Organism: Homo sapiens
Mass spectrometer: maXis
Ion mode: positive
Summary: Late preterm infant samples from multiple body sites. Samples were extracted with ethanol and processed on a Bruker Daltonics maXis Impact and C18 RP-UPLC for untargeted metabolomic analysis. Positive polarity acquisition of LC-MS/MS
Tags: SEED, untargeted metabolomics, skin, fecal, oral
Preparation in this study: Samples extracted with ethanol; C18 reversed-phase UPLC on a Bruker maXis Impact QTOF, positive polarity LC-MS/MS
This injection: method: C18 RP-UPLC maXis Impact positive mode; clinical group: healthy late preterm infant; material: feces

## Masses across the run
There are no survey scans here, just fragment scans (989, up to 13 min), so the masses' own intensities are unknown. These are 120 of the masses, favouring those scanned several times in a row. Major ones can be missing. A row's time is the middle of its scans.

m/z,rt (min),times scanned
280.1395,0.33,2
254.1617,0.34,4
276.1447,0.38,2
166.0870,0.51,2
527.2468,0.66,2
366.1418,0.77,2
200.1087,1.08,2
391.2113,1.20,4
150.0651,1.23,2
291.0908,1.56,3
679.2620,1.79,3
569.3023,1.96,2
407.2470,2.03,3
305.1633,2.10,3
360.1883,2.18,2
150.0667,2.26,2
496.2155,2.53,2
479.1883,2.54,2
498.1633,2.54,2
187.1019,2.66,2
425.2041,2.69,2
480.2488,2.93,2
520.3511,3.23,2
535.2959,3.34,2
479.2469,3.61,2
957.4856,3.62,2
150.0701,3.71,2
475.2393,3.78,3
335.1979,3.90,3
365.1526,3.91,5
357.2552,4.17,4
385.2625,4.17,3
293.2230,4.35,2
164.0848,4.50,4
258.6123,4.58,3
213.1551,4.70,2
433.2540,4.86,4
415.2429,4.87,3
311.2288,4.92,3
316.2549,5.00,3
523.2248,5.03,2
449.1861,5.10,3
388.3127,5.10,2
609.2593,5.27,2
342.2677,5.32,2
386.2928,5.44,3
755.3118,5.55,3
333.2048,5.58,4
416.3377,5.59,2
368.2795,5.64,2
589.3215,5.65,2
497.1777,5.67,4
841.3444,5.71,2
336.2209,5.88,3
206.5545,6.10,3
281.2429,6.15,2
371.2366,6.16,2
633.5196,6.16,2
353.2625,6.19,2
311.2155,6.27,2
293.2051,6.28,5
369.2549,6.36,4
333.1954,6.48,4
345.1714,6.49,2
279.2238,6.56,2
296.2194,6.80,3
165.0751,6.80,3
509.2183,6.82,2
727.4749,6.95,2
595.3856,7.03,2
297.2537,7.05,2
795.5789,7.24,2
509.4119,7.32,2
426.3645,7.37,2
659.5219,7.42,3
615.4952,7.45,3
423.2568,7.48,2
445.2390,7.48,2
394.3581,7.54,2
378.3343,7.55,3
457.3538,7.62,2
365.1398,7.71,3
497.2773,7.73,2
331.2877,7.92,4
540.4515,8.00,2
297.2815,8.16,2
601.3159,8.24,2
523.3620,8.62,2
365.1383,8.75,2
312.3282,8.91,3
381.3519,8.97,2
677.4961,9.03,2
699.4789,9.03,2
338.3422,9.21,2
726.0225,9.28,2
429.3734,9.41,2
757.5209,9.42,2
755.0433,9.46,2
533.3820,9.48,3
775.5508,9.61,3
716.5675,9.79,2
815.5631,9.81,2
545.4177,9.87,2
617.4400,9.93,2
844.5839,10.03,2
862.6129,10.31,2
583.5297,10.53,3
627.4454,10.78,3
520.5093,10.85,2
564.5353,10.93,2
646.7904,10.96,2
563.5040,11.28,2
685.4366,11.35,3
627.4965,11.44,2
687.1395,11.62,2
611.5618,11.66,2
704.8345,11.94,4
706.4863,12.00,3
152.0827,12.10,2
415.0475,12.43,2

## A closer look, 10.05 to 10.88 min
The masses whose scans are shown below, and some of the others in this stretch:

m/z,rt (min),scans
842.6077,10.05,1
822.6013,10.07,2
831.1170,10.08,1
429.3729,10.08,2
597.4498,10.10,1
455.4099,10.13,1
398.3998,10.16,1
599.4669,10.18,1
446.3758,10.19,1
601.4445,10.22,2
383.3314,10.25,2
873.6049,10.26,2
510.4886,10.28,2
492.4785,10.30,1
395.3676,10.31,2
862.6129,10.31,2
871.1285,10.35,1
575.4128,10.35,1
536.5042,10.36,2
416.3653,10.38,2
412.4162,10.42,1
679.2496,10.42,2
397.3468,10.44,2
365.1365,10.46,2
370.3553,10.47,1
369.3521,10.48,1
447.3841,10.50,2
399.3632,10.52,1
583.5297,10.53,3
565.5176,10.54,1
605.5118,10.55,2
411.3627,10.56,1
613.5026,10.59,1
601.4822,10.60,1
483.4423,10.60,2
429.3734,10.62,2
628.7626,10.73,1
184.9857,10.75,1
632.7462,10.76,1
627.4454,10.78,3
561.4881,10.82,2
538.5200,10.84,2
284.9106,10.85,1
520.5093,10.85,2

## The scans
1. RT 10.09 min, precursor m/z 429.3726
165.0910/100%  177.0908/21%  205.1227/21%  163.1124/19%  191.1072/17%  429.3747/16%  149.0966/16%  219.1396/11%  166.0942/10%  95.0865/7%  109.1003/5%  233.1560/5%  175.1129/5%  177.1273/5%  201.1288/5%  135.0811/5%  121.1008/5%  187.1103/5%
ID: C29H49O2+; most likely C29H48O2 as [M+H]+. No structure assigned. (p = 0.72).
Annotated peaks:
  429.3747: C29H49O2+ (precursor)
  219.1396: C14H19O2+
  205.1227: C13H17O2+
  201.1288: C14H17O+
  191.1072: C12H15O2+
  177.1273: C12H17O+
  177.0908: C11H13O2+
  175.1129: C12H15O+
  165.0910: C10H13O2+
  163.1124: C11H15O+
  149.0966: C10H13O+
  135.0811: C9H11O+
  121.1008: C9H13+
  95.0865: C7H11+

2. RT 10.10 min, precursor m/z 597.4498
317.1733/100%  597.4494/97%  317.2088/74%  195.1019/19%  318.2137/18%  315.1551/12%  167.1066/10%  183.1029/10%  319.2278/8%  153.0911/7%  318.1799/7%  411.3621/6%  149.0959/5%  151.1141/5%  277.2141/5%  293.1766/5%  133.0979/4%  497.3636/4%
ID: Ranked ion formulas (unconfirmed): C33H61N2O7+ 0.11. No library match.

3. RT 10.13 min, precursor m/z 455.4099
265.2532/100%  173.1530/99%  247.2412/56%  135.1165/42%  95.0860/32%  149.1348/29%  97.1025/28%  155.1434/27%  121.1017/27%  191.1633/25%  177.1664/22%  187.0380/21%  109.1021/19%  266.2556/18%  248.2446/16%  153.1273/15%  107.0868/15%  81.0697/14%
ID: C28H55O4+; most likely C28H54O4 as [M+H]+. No structure assigned. (p = 1.00). Class: Fatty Acyls.
Annotated peaks:
  265.2532: C18H33O+
  155.1434: C10H19O+
  153.1273: C10H17O+
  135.1165: C10H15+
  121.1017: C9H13+
  109.1021: C8H13+
  107.0868: C8H11+
  95.0860: C7H11+
  81.0697: C6H9+

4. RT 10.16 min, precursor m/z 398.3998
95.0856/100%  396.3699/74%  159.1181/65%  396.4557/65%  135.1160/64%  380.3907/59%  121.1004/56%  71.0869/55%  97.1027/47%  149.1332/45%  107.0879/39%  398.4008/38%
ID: The ion is C25H52NO2+.

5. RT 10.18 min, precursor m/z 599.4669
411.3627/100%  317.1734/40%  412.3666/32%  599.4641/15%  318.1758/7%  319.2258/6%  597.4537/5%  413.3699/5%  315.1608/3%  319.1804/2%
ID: Best ion formula, uncertain: C36H64NaO5+. This scan alone may not settle the call. (p = 0.62).
Annotated peaks:
  599.4641: C36H64NaO5+ (precursor)
  319.2258: C18H32NaO3+
  317.1734: C17H26NaO4+

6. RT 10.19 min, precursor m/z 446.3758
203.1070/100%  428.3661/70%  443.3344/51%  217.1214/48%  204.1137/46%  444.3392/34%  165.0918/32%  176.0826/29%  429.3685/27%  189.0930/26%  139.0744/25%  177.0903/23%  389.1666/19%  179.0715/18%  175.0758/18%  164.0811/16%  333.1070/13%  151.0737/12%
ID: Mass differences fit H2O to 428.3661. Formula: undetermined. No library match.

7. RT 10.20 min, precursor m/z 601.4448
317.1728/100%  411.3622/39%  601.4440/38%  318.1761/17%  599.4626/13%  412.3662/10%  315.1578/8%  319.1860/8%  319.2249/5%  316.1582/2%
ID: C31H59F2N6OS+ fits the precursor's mass; [M+H]+ of C31H58F2N6OS. Structure not assigned.

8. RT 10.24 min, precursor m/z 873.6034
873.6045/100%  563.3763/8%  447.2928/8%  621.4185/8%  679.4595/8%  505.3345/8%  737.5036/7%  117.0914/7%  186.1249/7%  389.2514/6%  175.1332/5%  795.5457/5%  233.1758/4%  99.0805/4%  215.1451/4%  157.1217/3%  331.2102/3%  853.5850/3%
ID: Formula: undetermined. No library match.

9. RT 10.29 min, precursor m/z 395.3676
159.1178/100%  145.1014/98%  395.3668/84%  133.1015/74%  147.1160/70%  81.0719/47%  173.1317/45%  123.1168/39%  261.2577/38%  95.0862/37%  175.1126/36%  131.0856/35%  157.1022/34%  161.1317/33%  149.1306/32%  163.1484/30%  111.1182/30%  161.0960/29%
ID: Best ion formula, uncertain: C29H47+. (p = 0.88). Class: Steroids and steroid derivatives.
Structure candidates, most likely first:
  Ikshusterol, CCC(CCC(C)C1CCC2C3C(O)C=C4CC(O)CCC4(C)C3CCC12C)C(C)C as [M+H-2H2O]+ (0.19)
  Stigmast-4-ene-3,6-diol, CCC(CCC(C)C1CCC2C3CC(O)C4=CC(O)CCC4(C)C3CCC12C)C(C)C as [M+H-2H2O]+ (0.04)
  CCC(CCC(C)C1CCC2C3C=CC4=CC=CCC4(C)C3CCC12C)C(C)C as [M+H]+ (0.04)
  something else (0.73)
Annotated peaks:
  395.3668: C29H47+ (precursor)
  261.2577: C19H33+
  163.1484: C12H19+
  159.1178: C12H15+
  157.1022: C12H13+
  145.1014: C11H13+
  133.1015: C10H13+
  131.0856: C10H11+
  123.1168: C9H15+
  111.1182: C8H15+
  95.0862: C7H11+

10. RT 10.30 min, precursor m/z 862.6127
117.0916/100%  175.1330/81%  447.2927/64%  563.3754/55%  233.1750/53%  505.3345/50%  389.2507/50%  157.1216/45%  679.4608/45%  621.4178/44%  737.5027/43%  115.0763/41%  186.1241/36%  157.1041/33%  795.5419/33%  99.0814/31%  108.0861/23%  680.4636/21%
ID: By mass alone: 117.0916 C6H13O2+, 115.0763 C6H11O2+, 99.0814 C6H11O+. Formula: undetermined. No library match.

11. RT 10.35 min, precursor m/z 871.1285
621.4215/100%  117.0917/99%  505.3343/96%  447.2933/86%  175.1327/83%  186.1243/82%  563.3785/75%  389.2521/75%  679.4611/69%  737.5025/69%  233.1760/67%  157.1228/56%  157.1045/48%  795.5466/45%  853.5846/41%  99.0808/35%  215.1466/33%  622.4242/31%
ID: By mass alone: 117.0917 C6H13O2+. Formula: undetermined. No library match.

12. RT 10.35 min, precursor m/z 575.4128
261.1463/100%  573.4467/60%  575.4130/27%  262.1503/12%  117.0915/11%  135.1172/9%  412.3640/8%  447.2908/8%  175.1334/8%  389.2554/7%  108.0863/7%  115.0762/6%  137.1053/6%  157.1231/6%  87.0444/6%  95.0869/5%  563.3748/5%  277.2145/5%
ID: By mass alone: 157.1231 C9H17O2+, 135.1172 C10H15+, 115.0762 C6H11O2+, 87.0444 C4H7O2+. Formula: undetermined. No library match.

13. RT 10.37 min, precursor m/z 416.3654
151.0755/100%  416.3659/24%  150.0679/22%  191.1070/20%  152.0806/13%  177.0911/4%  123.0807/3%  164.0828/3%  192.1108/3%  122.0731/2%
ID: Ranked ion formulas (unconfirmed): C24H51NO2P+ 0.11. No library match.

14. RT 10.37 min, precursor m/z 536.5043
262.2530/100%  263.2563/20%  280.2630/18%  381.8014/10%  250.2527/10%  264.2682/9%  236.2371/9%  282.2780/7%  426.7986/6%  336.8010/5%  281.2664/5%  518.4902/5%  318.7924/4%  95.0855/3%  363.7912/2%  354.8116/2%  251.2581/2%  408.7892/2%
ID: C34H66NO3+; most likely C34H65NO3 as [M+H]+. No structure assigned. (p = 0.85).
Annotated peaks:
  280.2630: C18H34NO+
  264.2682: C18H34N+
  262.2530: C18H32N+
  250.2527: C17H32N+
  236.2371: C16H30N+

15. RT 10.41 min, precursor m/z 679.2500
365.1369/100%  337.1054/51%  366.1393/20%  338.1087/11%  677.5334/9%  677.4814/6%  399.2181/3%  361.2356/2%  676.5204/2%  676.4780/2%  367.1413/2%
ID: Ranked ion formulas (unconfirmed): C35H39N2O12+ 0.11. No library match.

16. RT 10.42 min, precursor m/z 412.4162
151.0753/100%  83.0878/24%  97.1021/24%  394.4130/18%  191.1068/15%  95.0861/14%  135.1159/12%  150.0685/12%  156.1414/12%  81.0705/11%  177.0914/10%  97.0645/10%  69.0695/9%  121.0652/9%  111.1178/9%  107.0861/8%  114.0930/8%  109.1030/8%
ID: Best ion formula, uncertain: C26H54NO2+.

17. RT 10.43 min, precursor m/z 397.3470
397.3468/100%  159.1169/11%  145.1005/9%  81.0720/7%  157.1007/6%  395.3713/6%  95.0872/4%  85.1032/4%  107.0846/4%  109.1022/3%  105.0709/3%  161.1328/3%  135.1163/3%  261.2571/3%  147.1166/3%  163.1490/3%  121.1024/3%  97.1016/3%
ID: The ion is C28H45O+.

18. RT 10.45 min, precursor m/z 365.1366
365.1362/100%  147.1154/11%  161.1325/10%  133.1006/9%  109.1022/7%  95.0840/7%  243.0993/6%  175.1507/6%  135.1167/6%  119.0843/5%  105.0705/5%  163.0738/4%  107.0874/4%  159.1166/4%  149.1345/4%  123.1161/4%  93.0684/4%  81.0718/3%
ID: Best ion formula, uncertain: C20H22NaO5+. (p = 0.71).
Structure candidates for C20H22O5 [M+Na]+, most likely first:
  Di(propylene glycol) dibenzoate, CC(COCC(C)OC(=O)c1ccccc1)OC(=O)c1ccccc1 (0.14)
  (5-benzoyloxy-3-hydroxy-3-methylpentyl) benzoate, CC(O)(CCOC(=O)c1ccccc1)CCOC(=O)c1ccccc1 (0.04)
  something else (0.82)
Annotated peaks:
  365.1362: C20H22NaO5+ (precursor)
  243.0993: C13H16NaO3+
  163.0738: C8H12NaO2+
  161.1325: C12H17+
  159.1166: C12H15+
  135.1167: C10H15+
  109.1022: C8H13+
  105.0705: C8H9+

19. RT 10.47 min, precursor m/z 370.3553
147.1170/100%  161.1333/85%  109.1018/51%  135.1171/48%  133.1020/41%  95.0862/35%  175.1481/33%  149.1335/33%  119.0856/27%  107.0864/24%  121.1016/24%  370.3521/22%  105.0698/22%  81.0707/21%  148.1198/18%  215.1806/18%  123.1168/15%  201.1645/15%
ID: Best ion formula, uncertain: C27H45+. The selected precursor is its M+1 isotope peak. (p = 0.87)

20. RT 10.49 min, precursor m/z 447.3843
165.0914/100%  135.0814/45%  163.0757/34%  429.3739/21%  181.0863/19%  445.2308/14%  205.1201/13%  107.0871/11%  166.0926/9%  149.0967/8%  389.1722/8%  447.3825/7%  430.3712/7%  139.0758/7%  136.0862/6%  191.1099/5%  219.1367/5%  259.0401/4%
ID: C29H51O3+; most likely C29H50O3 as [M+H]+. No structure assigned. (p = 0.79). Class: Prenol lipids.
Structure candidates for C29H50O3 [M+H]+, most likely first:
  Tocopherylquinone, CC1=C(C)C(=O)C(CCC(C)(O)CCCC(C)CCCC(C)CCCC(C)C)=C(C)C1=O (0.28)
  CC1=C(C)C2(O)OC(C)(CCCC(C)CCCC(C)CCCC(C)C)CCC2=C(C)C1=O (0.12)
  CC1=C(C)C2=C(CCC(C)(CCCC(C)CCCC(C)CCCC(C)C)O2)C(C)(O)C1=O (0.11)
  Cc1c(O)c(C)c2c(c1CO)OC(C)(CCCC(C)CCCC(C)CCCC(C)C)CC2 (0.11)
  CC1=C(C)C(=O)C2(CCC(C)CCCC(C)CCCC(C)CCCC(C)C)OC2(C)C1=O (0.11)
  something else (0.27)
Annotated peaks:
  447.3825: C29H51O3+ (precursor)
  429.3739: C29H49O2+ loss of H2O
  181.0863: C10H13O3+
  165.0914: C10H13O2+
  163.0757: C10H11O2+
  149.0967: C10H13O+
  139.0758: C8H11O2+
  135.0814: C9H11O+

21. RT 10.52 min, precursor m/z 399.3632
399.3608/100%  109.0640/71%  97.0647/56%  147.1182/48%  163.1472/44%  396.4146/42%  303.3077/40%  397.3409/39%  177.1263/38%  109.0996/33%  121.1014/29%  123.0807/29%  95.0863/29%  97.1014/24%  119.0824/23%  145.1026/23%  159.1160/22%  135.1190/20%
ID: C28H47O+; most likely C28H46O as [M+H]+. No structure assigned.

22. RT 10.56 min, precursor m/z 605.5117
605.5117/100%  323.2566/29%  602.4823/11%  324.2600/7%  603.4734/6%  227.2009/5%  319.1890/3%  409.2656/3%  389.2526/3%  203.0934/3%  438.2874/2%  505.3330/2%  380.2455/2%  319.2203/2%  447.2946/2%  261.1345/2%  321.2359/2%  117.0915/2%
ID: C36H70NaO5+; most likely C36H70O5 as [M+Na]+. No structure assigned. Another ion of the same compound would help confirm this. (p = 0.90).
Annotated peaks:
  605.5117: C36H70NaO5+ (precursor)
  323.2566: C18H36NaO3+
  227.2009: C14H27O2+
  203.0934: C9H15O5+
  117.0915: C6H13O2+

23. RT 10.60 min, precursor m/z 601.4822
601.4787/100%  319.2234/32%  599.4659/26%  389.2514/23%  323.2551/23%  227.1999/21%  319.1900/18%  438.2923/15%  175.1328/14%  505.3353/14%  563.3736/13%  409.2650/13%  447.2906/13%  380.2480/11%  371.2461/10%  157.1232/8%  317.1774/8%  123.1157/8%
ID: By mass alone: 157.1232 C9H17O2+. Formula: undetermined. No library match.

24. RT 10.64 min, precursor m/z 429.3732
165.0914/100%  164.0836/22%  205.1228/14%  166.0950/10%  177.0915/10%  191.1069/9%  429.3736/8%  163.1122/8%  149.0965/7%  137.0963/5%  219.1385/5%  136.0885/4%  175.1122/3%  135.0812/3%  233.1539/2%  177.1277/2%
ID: C29H49O2+; most likely C29H48O2 as [M+H]+. No structure assigned. (p = 0.74).
Annotated peaks:
  429.3736: C29H49O2+ (precursor)
  219.1385: C14H19O2+
  205.1228: C13H17O2+
  191.1069: C12H15O2+
  177.0915: C11H13O2+
  165.0914: C10H13O2+
  164.0836: C10H12O2+•
  163.1122: C11H15O+
  149.0965: C10H13O+
  137.0963: C9H13O+

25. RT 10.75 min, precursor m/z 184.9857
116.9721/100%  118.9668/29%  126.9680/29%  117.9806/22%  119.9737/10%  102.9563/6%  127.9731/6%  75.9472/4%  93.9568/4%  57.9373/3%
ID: Likely inorganic or metal-containing ion. (p = 0.80)

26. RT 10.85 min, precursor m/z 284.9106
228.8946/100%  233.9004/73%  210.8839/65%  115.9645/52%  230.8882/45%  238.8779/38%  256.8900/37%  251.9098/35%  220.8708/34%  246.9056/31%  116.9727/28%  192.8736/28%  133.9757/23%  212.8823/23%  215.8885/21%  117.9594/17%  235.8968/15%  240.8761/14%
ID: Likely inorganic or metal-containing ion. (p = 0.80)

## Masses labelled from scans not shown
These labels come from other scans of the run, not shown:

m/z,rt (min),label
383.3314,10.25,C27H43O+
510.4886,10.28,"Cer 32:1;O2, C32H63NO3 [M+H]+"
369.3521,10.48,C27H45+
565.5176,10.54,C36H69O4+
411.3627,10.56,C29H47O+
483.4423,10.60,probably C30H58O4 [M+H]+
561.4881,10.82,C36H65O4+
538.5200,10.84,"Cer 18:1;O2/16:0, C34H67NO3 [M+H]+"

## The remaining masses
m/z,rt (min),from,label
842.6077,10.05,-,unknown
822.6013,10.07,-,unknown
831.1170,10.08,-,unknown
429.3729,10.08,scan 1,probably C29H48O2 [M+H]+
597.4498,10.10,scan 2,unknown
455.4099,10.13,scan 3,probably C28H54O4 [M+H]+
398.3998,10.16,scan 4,probably C25H52NO2+
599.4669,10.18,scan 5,tentatively C36H64NaO5+
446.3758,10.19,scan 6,unknown
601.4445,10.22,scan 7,probably C31H58F2N6OS [M+H]+
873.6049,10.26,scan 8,unknown
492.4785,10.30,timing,probably [M+H-H2O]+ of the molecule that gives 510.4886 (Cer 32:1;O2)
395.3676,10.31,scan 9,tentatively C29H47+
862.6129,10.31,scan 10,unknown
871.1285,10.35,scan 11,unknown
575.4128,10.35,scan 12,unknown
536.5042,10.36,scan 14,probably C34H65NO3 [M+H]+
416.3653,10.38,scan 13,unknown
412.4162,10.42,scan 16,tentatively C26H54NO2+
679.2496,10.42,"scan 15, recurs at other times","unknown (perhaps background, or a peak's tail)"
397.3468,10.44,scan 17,probably C28H45O+
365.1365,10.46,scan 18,tentatively C20H22NaO5+
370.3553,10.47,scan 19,perhaps an isotope peak of C27H45+
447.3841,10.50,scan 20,probably C29H50O3 [M+H]+
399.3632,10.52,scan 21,probably C28H46O [M+H]+
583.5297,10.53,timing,probably [M+H]+ of the molecule that gives 605.5118 (C36H70O5)
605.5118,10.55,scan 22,probably C36H70O5 [M+Na]+
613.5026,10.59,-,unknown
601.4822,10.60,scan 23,unknown
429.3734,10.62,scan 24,probably C29H48O2 [M+H]+
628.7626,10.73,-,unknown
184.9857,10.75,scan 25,probably an inorganic or metal-containing ion
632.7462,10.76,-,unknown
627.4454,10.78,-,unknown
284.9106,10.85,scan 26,probably an inorganic or metal-containing ion
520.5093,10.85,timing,probably [M+H-H2O]+ of the molecule that gives 538.5200 (Cer 18:1;O2/16:0)

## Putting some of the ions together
- At 10.28 min, 2 masses probably come from one molecule, Cer 32:1;O2 (C32H63NO3): 510.4886 [M+H]+ and 492.4785 [M+H-H2O]+.
- At 10.55 min, 2 masses probably come from one molecule, C36H70O5: 605.5118 [M+Na]+ and 583.5297 [M+H]+.
- At 10.84 min, 2 masses probably come from one molecule, Cer 18:1;O2/16:0 (C34H67NO3): 538.5200 [M+H]+ and 520.5093 [M+H-H2O]+.